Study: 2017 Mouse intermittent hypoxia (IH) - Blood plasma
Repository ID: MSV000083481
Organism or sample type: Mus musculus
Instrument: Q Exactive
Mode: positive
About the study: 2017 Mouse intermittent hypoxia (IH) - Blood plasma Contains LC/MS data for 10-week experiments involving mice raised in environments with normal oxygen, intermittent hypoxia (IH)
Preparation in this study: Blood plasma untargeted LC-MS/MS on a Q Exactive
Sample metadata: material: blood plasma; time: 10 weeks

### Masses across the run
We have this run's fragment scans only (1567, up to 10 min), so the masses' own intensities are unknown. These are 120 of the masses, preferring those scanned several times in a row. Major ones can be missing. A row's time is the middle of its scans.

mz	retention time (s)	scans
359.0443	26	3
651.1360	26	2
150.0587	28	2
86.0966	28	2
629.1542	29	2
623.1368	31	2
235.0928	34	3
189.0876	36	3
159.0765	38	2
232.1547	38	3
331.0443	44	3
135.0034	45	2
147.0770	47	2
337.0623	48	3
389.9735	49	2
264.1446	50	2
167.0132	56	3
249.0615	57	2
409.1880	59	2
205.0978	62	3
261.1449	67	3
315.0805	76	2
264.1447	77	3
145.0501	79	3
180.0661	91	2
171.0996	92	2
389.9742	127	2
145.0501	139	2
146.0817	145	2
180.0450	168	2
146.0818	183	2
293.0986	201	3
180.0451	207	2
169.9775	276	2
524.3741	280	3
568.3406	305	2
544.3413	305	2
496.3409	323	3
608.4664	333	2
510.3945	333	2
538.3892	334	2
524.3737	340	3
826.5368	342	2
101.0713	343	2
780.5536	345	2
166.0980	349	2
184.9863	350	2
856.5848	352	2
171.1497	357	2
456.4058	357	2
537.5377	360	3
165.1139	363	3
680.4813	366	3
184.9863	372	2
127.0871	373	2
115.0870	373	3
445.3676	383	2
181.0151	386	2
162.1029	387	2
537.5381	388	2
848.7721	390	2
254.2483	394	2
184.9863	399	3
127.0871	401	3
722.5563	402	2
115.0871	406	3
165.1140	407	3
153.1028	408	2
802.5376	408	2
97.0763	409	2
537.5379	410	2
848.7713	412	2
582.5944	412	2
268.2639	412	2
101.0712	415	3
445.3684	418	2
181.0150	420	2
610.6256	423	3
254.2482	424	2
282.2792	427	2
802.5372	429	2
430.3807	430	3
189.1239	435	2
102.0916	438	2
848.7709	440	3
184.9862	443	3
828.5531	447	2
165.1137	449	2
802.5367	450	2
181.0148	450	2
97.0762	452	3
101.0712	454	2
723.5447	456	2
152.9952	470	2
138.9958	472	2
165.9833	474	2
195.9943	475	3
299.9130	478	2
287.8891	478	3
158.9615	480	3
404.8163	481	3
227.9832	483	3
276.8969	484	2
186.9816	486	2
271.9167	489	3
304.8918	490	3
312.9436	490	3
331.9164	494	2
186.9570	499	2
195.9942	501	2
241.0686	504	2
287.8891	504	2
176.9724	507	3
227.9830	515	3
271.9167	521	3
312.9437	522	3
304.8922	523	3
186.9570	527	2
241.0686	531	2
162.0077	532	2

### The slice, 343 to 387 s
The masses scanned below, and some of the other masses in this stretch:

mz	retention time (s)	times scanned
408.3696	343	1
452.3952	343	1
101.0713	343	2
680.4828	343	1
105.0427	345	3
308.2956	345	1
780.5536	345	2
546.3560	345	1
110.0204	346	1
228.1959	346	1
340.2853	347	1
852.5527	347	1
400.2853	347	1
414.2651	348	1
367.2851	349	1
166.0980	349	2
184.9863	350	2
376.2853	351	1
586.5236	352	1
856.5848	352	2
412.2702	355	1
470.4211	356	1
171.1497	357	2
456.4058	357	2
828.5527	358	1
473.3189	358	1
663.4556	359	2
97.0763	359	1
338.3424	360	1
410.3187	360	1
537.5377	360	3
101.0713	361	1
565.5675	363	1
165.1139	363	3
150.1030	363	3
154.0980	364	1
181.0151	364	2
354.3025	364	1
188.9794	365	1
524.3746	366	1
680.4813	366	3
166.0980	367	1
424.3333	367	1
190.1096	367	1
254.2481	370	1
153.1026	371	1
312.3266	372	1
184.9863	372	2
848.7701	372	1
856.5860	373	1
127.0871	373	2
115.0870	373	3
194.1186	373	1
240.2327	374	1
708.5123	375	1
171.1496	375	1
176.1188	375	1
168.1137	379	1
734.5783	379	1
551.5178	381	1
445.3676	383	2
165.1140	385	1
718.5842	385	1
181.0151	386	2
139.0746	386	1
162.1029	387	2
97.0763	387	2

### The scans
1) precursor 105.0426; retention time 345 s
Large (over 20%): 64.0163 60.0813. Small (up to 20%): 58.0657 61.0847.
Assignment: Ion formula C4H6N2Na+; adduct and structure open. Another ion of the same compound would help confirm this. Confidence 0.93.
Fragment ions: 64.0163 = C2H3NNa+ (loss of C2H3N)

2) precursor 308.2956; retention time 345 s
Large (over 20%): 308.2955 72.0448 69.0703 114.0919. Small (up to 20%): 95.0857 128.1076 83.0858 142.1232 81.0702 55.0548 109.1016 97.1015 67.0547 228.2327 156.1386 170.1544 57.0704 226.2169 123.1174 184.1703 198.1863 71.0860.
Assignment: Tentatively the lipid FA 18:2 amide of dimethylamine (C20H37NO, [M+H]+). Confidence 0.60.
Fragment ions: 55.0548 = C4H7+ | 57.0704 = C4H9+ | 67.0547 = C5H7+ | 69.0703 = C5H9+ | 71.0860 = C5H11+ | 72.0448 = C3H6NO+ | 81.0702 = C6H9+ | 83.0858 = C6H11+ | 95.0857 = C7H11+ | 97.1015 = C7H13+ | 109.1016 = C8H13+ | 114.0919 = C6H12NO+ | 123.1174 = C9H15+ | 128.1076 = C7H14NO+ | 142.1232 = C8H16NO+ | 156.1386 = C9H18NO+ | 170.1544 = C10H20NO+ | 184.1703 = C11H22NO+ | 198.1863 = C12H24NO+ | 226.2169 = C14H28NO+ (loss of C6H10) | 228.2327 = C14H30NO+ (loss of C6H8) | 308.2955 = C20H38NO+ (precursor)

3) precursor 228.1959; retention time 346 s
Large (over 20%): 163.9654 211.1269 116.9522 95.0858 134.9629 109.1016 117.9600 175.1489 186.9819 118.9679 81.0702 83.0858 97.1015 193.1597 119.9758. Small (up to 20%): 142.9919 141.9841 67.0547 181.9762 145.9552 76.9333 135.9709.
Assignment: Best ion formula, uncertain: C13H26NO2+. Some main peaks are unassigned, so the spectrum may be mixed.

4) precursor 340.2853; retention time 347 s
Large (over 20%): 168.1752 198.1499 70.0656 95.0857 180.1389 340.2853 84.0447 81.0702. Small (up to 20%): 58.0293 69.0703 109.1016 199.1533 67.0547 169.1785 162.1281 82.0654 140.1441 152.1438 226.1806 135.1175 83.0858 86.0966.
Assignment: Ion formula C20H38NO3+; adduct and structure open. Confidence 0.99.
Fragment ions: 58.0293 = C2H4NO+ | 67.0547 = C5H7+ | 69.0703 = C5H9+ | 70.0656 = C4H8N+ | 81.0702 = C6H9+ | 82.0654 = C5H8N+ | 83.0858 = C6H11+ | 84.0447 = C4H6NO+ | 86.0966 = C5H12N+ | 95.0857 = C7H11+ | 109.1016 = C8H13+ | 135.1175 = C10H15+ | 140.1441 = C9H18N+ | 152.1438 = C10H18N+ | 162.1281 = C11H16N+ | 168.1752 = C11H22N+ | 180.1389 = C11H18NO+ | 198.1499 = C11H20NO2+ | 226.1806 = C13H24NO2+ | 340.2853 = C20H38NO3+ (precursor)

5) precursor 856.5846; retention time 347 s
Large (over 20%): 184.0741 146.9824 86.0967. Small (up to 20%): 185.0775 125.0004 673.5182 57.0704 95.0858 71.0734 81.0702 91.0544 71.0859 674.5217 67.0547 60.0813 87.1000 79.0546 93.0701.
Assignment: [M+H]+ of PC 42:9, C50H82NO8P. Confidence 0.94.
Fragment ions: 86.0967 = C5H12N+ | 125.0004 = C2H6O4P+ | 184.0741 = C5H15NO4P+

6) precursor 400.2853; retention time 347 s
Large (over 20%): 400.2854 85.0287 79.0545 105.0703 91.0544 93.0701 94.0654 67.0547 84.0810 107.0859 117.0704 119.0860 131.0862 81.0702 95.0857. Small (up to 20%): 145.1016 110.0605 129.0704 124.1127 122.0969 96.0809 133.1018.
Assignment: Ion formula C25H38NO3+; adduct and structure open. Confidence 1.00.
Fragment ions: 67.0547 = C5H7+ | 79.0545 = C6H7+ | 81.0702 = C6H9+ | 84.0810 = C5H10N+ | 85.0287 = C4H5O2+ | 91.0544 = C7H7+ | 93.0701 = C7H9+ | 94.0654 = C6H8N+ | 95.0857 = C7H11+ | 96.0809 = C6H10N+ | 105.0703 = C8H9+ | 107.0859 = C8H11+ | 110.0605 = C6H8NO+ | 117.0704 = C9H9+ | 119.0860 = C9H11+ | 122.0969 = C8H12N+ | 124.1127 = C8H14N+ | 129.0704 = C10H9+ | 131.0862 = C10H11+ | 133.1018 = C10H13+ | 145.1016 = C11H13+ | 400.2854 = C25H38NO3+ (precursor)

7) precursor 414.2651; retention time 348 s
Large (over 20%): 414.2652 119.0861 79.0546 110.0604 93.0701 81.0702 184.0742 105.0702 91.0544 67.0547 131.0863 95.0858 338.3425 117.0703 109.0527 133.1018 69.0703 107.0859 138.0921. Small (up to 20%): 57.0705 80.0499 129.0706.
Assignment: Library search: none. Ranked ion formulas (unconfirmed): C25H36NO4+ 0.84. Under C25H36NO4+: assigned ions: 138.0921 C8H12NO+, 133.1018 C10H13+, 131.0863 C10H11+, 129.0706 C10H9+, 119.0861 C9H11+, 117.0703 C9H9+, 110.0604 C6H8NO+, 107.0859 C8H11+, 105.0702 C8H9+, 95.0858 C7H11+, 93.0701 C7H9+, 91.0544 C7H7+, 81.0702 C6H9+, 80.0499 C5H6N+, 79.0546 C6H7+, 69.0703 C5H9+, 67.0547 C5H7+, 57.0705 C4H9+.

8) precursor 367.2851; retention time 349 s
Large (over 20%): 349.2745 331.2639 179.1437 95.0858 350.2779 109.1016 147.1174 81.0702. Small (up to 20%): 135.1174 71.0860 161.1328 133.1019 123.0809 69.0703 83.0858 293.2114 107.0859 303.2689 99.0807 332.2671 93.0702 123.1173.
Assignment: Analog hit: FA 18:2;O | [M+H]+ | delta +70.0419 | +C4H6O. Likely C22H38O4, observed as [M+H]+. The link is tentative.
Fragment ions: 81.0702 = C6H9+ | 83.0858 = C6H11+ | 93.0702 = C7H9+ | 95.0858 = C7H11+ | 99.0807 = C6H11O+ | 107.0859 = C8H11+ | 109.1016 = C8H13+ | 123.1173 = C9H15+ | 133.1019 = C10H13+ | 135.1174 = C10H15+ | 147.1174 = C11H15+ | 161.1328 = C12H17+ | 179.1437 = C12H19O+ | 293.2114 = C18H29O3+ (loss of C4H10O) | 303.2689 = C21H35O+ (loss of CH2O2 + H2O) | 331.2639 = C22H35O2+ (loss of 2 H2O) | 349.2745 = C22H37O3+ (loss of H2O)

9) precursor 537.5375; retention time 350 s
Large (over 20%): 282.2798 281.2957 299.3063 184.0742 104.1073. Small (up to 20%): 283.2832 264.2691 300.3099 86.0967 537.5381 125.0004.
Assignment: Tentatively N-[2-(hexadecanoylamino)ethyl]hexadecanamide, CCCCCCCCCCCCCCCC(=O)NCCNC(=O)CCCCCCCCCCCCCCC or a related isomer (C34H68N2O2, [M+H]+). Confidence 0.65. Class: Fatty Acyls.
Fragment ions: 86.0967 = C5H12N+ | 104.1073 = C5H14NO+ | 264.2691 = C18H34N+ | 281.2957 = C18H37N2+ | 282.2798 = C18H36NO+ | 299.3063 = C18H39N2O+ | 537.5381 = C34H69N2O2+ (precursor)

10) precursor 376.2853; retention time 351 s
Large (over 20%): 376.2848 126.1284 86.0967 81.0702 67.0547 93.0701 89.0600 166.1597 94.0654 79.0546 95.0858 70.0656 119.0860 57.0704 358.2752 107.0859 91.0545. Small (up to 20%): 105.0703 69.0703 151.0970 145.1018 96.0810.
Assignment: Ion formula C23H38NO3+; adduct and structure open. Confidence 0.98.
Fragment ions: 57.0704 = C4H9+ | 67.0547 = C5H7+ | 69.0703 = C5H9+ | 70.0656 = C4H8N+ | 79.0546 = C6H7+ | 81.0702 = C6H9+ | 86.0967 = C5H12N+ | 91.0545 = C7H7+ | 93.0701 = C7H9+ | 94.0654 = C6H8N+ | 95.0858 = C7H11+ | 96.0810 = C6H10N+ | 105.0703 = C8H9+ | 107.0859 = C8H11+ | 119.0860 = C9H11+ | 126.1284 = C8H16N+ | 145.1018 = C11H13+ | 166.1597 = C11H20N+ | 358.2752 = C23H36NO2+ (loss of H2O) | 376.2848 = C23H38NO3+ (precursor)

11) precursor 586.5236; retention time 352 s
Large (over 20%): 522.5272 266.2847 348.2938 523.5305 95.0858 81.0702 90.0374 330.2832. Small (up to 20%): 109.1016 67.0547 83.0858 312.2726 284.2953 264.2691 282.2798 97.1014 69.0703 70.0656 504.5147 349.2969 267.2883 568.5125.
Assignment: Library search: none. Ranked ion formulas (unconfirmed): C35H72NO3S+ 0.64. Top candidate: [M+H]+ of C35H71NO3S. Under C35H72NO3S+: peaks explained: 568.5125 C35H70NO2S+, 522.5272 C34H68NO2+, 504.5147 C34H66NO+, 348.2938 C19H42NO2S+, 330.2832 C19H40NOS+, 312.2726 C19H38NS+, 284.2953 C18H38NO+, 282.2798 C18H36NO+, 266.2847 C18H36N+, 264.2691 C18H34N+, 109.1016 C8H13+, 97.1014 C7H13+, 95.0858 C7H11+, 90.0374 C3H8NS+, 83.0858 C6H11+, 81.0702 C6H9+, 70.0656 C4H8N+, 69.0703 C5H9+, 67.0547 C5H7+. Precursor loses H2O to 568.5125.

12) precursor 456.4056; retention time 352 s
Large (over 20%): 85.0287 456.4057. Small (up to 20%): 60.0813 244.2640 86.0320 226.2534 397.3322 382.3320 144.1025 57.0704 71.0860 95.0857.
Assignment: Lipid: CAR 20:0 (C27H53NO4, [M+H]+).
Fragment ions: 60.0813 = C3H10N+ | 85.0287 = C4H5O2+ | 244.2640 = C15H34NO+ | 456.4057 = C27H54NO4+ (precursor)

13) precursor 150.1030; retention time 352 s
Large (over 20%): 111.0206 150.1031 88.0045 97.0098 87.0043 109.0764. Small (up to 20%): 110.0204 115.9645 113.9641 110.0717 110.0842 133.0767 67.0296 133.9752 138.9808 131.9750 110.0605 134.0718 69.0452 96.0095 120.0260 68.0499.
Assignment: Best ion formula, uncertain: C8H12N3+. The call may need more than this one scan. Some main peaks are unassigned, so the spectrum may be mixed.

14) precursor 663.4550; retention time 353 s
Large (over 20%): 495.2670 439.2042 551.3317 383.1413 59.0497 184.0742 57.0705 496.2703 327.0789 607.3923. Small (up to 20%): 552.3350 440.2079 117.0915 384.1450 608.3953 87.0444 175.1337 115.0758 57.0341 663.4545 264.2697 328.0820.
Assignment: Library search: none. Ranked ion formulas (unconfirmed): C42H64O4P+ 0.43. Precursor loses C4H8 to 607.3923. Low-mass fragments fit 117.0915 C6H13O2+, 115.0758 C6H11O2+, 87.0444 C4H7O2+, 59.0497 C3H7O+, 57.0705 C4H9+, 57.0341 C3H5O+.

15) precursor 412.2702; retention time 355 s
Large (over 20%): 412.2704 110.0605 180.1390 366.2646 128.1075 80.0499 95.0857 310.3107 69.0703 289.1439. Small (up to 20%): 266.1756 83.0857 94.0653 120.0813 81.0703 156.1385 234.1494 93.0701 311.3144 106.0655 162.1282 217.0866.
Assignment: Best ion formula, uncertain: C22H38NO6+. Confidence 0.70.
Fragment ions: 69.0703 = C5H9+ | 80.0499 = C5H6N+ | 81.0703 = C6H9+ | 83.0857 = C6H11+ | 93.0701 = C7H9+ | 94.0653 = C6H8N+ | 95.0857 = C7H11+ | 106.0655 = C7H8N+ | 110.0605 = C6H8NO+ | 120.0813 = C8H10N+ | 128.1075 = C7H14NO+ | 156.1385 = C9H18NO+ | 162.1282 = C11H16N+ | 180.1390 = C11H18NO+ | 217.0866 = C13H13O3+ | 234.1494 = C14H20NO2+ | 266.1756 = C15H24NO3+ | 366.2646 = C21H36NO4+ (loss of CH2O2) | 412.2704 = C22H38NO6+ (precursor)

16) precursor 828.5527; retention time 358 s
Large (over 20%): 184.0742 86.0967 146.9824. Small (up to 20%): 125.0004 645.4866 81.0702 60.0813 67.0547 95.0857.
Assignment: Probably PC 40:9, C48H78NO8P, as [M+H]+. Confidence 0.85.
Fragment ions: 86.0967 = C5H12N+ | 125.0004 = C2H6O4P+ | 184.0742 = C5H15NO4P+

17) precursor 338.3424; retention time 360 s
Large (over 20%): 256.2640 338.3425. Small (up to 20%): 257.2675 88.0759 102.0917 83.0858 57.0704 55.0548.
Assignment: [M+H]+ of C22H43NO; probably N-cyclohexylhexadecanamide, CCCCCCCCCCCCCCCC(=O)NC1CCCCC1 or a near isomer. Confidence 0.75. Class: Fatty Acyls.
Fragment ions: 83.0858 = C6H11+ | 88.0759 = C4H10NO+ | 102.0917 = C5H12NO+ | 256.2640 = C16H34NO+ (loss of C6H10) | 338.3425 = C22H44NO+ (precursor)

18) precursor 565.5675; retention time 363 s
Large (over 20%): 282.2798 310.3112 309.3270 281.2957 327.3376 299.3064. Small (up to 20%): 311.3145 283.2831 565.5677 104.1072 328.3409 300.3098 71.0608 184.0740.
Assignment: [M+H]+ of C36H72N2O2; probably N-[2-(hexadecanoylamino)ethyl]octadecanamide, CCCCCCCCCCCCCCCCCC(=O)NCCNC(=O)CCCCCCCCCCCCCCC or a near isomer. Confidence 0.73. Class: Fatty Acyls.
Fragment ions: 104.1072 = C5H14NO+ | 281.2957 = C18H37N2+ | 282.2798 = C18H36NO+ | 299.3064 = C18H39N2O+ | 309.3270 = C20H41N2+ | 310.3112 = C20H40NO+ | 327.3376 = C20H43N2O+ | 565.5677 = C36H73N2O2+ (precursor)

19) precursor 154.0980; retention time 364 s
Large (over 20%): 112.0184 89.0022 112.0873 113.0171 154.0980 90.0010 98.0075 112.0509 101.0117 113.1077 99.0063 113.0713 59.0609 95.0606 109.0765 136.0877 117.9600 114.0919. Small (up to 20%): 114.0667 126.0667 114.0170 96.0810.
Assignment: Ion formula C7H12N3O+; adduct and structure open.

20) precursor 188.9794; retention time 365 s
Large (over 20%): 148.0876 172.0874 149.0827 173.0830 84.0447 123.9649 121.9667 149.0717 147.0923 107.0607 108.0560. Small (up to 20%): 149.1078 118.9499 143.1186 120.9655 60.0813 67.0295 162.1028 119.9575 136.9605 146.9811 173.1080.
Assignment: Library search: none. No confident formula.

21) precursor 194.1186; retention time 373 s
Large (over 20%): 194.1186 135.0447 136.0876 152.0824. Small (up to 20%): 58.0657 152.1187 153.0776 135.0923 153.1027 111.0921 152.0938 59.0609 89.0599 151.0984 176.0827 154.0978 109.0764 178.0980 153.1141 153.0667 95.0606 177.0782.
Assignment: Best ion formula, uncertain: C11H16NO2+.

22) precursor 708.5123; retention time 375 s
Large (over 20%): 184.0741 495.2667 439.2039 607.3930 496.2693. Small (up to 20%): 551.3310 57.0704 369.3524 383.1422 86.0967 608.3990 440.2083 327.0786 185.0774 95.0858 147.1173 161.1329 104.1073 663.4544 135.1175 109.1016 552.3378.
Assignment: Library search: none. No confident formula. Low-mass fragments fit 161.1329 C12H17+, 147.1173 C11H15+, 135.1175 C10H15+, 109.1016 C8H13+, 104.1073 C5H14NO+, 95.0858 C7H11+, 86.0967 C5H12N+, 57.0704 C4H9+.

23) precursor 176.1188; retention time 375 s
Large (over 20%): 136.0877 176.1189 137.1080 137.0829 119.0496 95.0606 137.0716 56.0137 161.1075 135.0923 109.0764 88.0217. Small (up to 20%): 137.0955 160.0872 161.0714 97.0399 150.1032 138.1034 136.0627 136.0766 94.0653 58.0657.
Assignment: Likely formula C10H13N3 ([M+H]+, ion C10H14N3+). Confidence 0.80.
Fragment ions: 58.0657 = C3H8N+ | 94.0653 = C6H8N+ (loss of C4H6N2) | 95.0606 = C5H7N2+ (loss of C5H7N) | 109.0764 = C6H9N2+ (loss of C4H5N) | 135.0923 = C8H11N2+ (loss of C2H3N) | 136.0877 = C7H10N3+ (loss of C3H4) | 137.0955 = C7H11N3+• | 137.1080 = C8H13N2+ (loss of C2HN) | 138.1034 = C7H12N3+ (loss of C3H2) | 150.1032 = C8H12N3+ (loss of C2H2) | 160.0872 = C9H10N3+ (loss of CH4) | 176.1189 = C10H14N3+ (precursor)

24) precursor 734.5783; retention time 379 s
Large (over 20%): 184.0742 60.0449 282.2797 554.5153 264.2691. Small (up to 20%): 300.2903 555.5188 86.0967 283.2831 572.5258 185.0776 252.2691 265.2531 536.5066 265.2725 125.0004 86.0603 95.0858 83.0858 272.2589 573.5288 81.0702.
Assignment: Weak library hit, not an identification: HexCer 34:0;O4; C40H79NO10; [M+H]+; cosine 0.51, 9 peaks. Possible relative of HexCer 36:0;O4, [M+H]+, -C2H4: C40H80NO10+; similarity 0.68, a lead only. No confident formula. Precursor loses C6H12O6 to 554.5153. Low-mass fragments fit 86.0967 C5H12N+, 60.0449 C2H6NO+.

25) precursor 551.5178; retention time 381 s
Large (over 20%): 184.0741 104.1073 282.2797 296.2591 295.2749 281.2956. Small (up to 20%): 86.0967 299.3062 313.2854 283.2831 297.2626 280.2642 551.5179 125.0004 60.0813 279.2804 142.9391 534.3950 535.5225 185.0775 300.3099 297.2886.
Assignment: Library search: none. No confident formula. Low-mass fragments fit 104.1073 C5H14NO+, 86.0967 C5H12N+. Often a marker: 104.1073 (choline); isomers are possible.

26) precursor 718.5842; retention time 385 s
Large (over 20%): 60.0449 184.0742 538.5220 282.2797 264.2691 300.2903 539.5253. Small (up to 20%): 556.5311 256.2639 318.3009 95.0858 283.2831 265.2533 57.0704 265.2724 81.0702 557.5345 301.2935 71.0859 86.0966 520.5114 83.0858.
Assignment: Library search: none. No confident formula. Precursor loses C6H10O5 to 556.5311, C6H12O6 to 538.5220. Low-mass fragments fit 95.0858 C7H11+, 86.0966 C5H12N+, 83.0858 C6H11+, 81.0702 C6H9+, 71.0859 C5H11+, 60.0449 C2H6NO+, 57.0704 C4H9+.

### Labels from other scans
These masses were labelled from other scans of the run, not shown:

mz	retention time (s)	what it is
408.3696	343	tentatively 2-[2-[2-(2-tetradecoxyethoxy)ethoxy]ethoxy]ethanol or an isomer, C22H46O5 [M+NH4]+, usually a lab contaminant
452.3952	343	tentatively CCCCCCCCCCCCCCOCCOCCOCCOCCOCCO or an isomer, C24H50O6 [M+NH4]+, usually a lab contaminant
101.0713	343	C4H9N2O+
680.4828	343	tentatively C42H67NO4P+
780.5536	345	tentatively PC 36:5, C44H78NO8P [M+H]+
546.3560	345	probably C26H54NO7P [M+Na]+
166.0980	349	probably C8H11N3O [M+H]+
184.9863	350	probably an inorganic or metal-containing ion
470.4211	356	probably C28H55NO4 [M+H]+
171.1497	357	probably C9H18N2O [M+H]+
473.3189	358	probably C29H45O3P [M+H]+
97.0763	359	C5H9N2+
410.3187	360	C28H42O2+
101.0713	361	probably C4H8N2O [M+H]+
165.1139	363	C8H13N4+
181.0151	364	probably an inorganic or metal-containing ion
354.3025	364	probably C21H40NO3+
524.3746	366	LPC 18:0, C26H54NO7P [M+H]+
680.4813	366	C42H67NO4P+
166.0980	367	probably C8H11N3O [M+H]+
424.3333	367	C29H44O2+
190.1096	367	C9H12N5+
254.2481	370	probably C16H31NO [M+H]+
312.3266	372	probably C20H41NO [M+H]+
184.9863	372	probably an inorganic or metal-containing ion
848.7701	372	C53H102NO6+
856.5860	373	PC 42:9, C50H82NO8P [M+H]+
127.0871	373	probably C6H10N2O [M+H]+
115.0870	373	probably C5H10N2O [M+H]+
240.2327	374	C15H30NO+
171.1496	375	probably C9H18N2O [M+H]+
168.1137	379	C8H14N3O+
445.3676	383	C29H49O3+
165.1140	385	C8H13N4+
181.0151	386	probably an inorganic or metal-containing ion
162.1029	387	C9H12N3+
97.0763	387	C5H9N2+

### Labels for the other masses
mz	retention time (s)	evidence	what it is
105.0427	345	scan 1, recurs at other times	probably C4H6N2Na+ (perhaps background, or a peak's tail)
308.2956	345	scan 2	tentatively FA 18:2 amide of dimethylamine, C20H37NO [M+H]+
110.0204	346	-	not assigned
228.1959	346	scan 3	tentatively C13H26NO2+ (the spectrum may be mixed)
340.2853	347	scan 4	C20H38NO3+
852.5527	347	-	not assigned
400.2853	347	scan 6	C25H38NO3+
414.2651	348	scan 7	not assigned
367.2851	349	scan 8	probably C22H38O4 [M+H]+
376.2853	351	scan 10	C23H38NO3+
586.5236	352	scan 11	not assigned
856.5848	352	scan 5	PC 42:9, C50H82NO8P [M+H]+
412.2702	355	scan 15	tentatively C22H38NO6+
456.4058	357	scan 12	CAR 20:0, C27H53NO4 [M+H]+
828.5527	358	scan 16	likely PC 40:9, C48H78NO8P [M+H]+
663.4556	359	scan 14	not assigned
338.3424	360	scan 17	likely N-cyclohexylhexadecanamide or an isomer, C22H43NO [M+H]+, usually a lab contaminant
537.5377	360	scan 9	tentatively N-[2-(hexadecanoylamino)ethyl]hexadecanamide or an isomer, C34H68N2O2 [M+H]+, usually a lab contaminant
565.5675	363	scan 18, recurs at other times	likely N-[2-(hexadecanoylamino)ethyl]octadecanamide or an isomer, C36H72N2O2 [M+H]+, usually a lab contaminant (perhaps background, or a peak's tail)
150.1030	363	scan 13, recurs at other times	tentatively C8H12N3+ (the spectrum may be mixed) (perhaps background, or a peak's tail)
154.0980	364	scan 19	probably C7H12N3O+
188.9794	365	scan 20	not assigned
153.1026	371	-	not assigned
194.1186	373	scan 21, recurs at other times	tentatively C11H16NO2+ (perhaps background, or a peak's tail)
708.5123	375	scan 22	not assigned
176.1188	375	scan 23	probably C10H13N3 [M+H]+
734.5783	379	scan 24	not assigned
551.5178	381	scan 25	not assigned
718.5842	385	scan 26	not assigned
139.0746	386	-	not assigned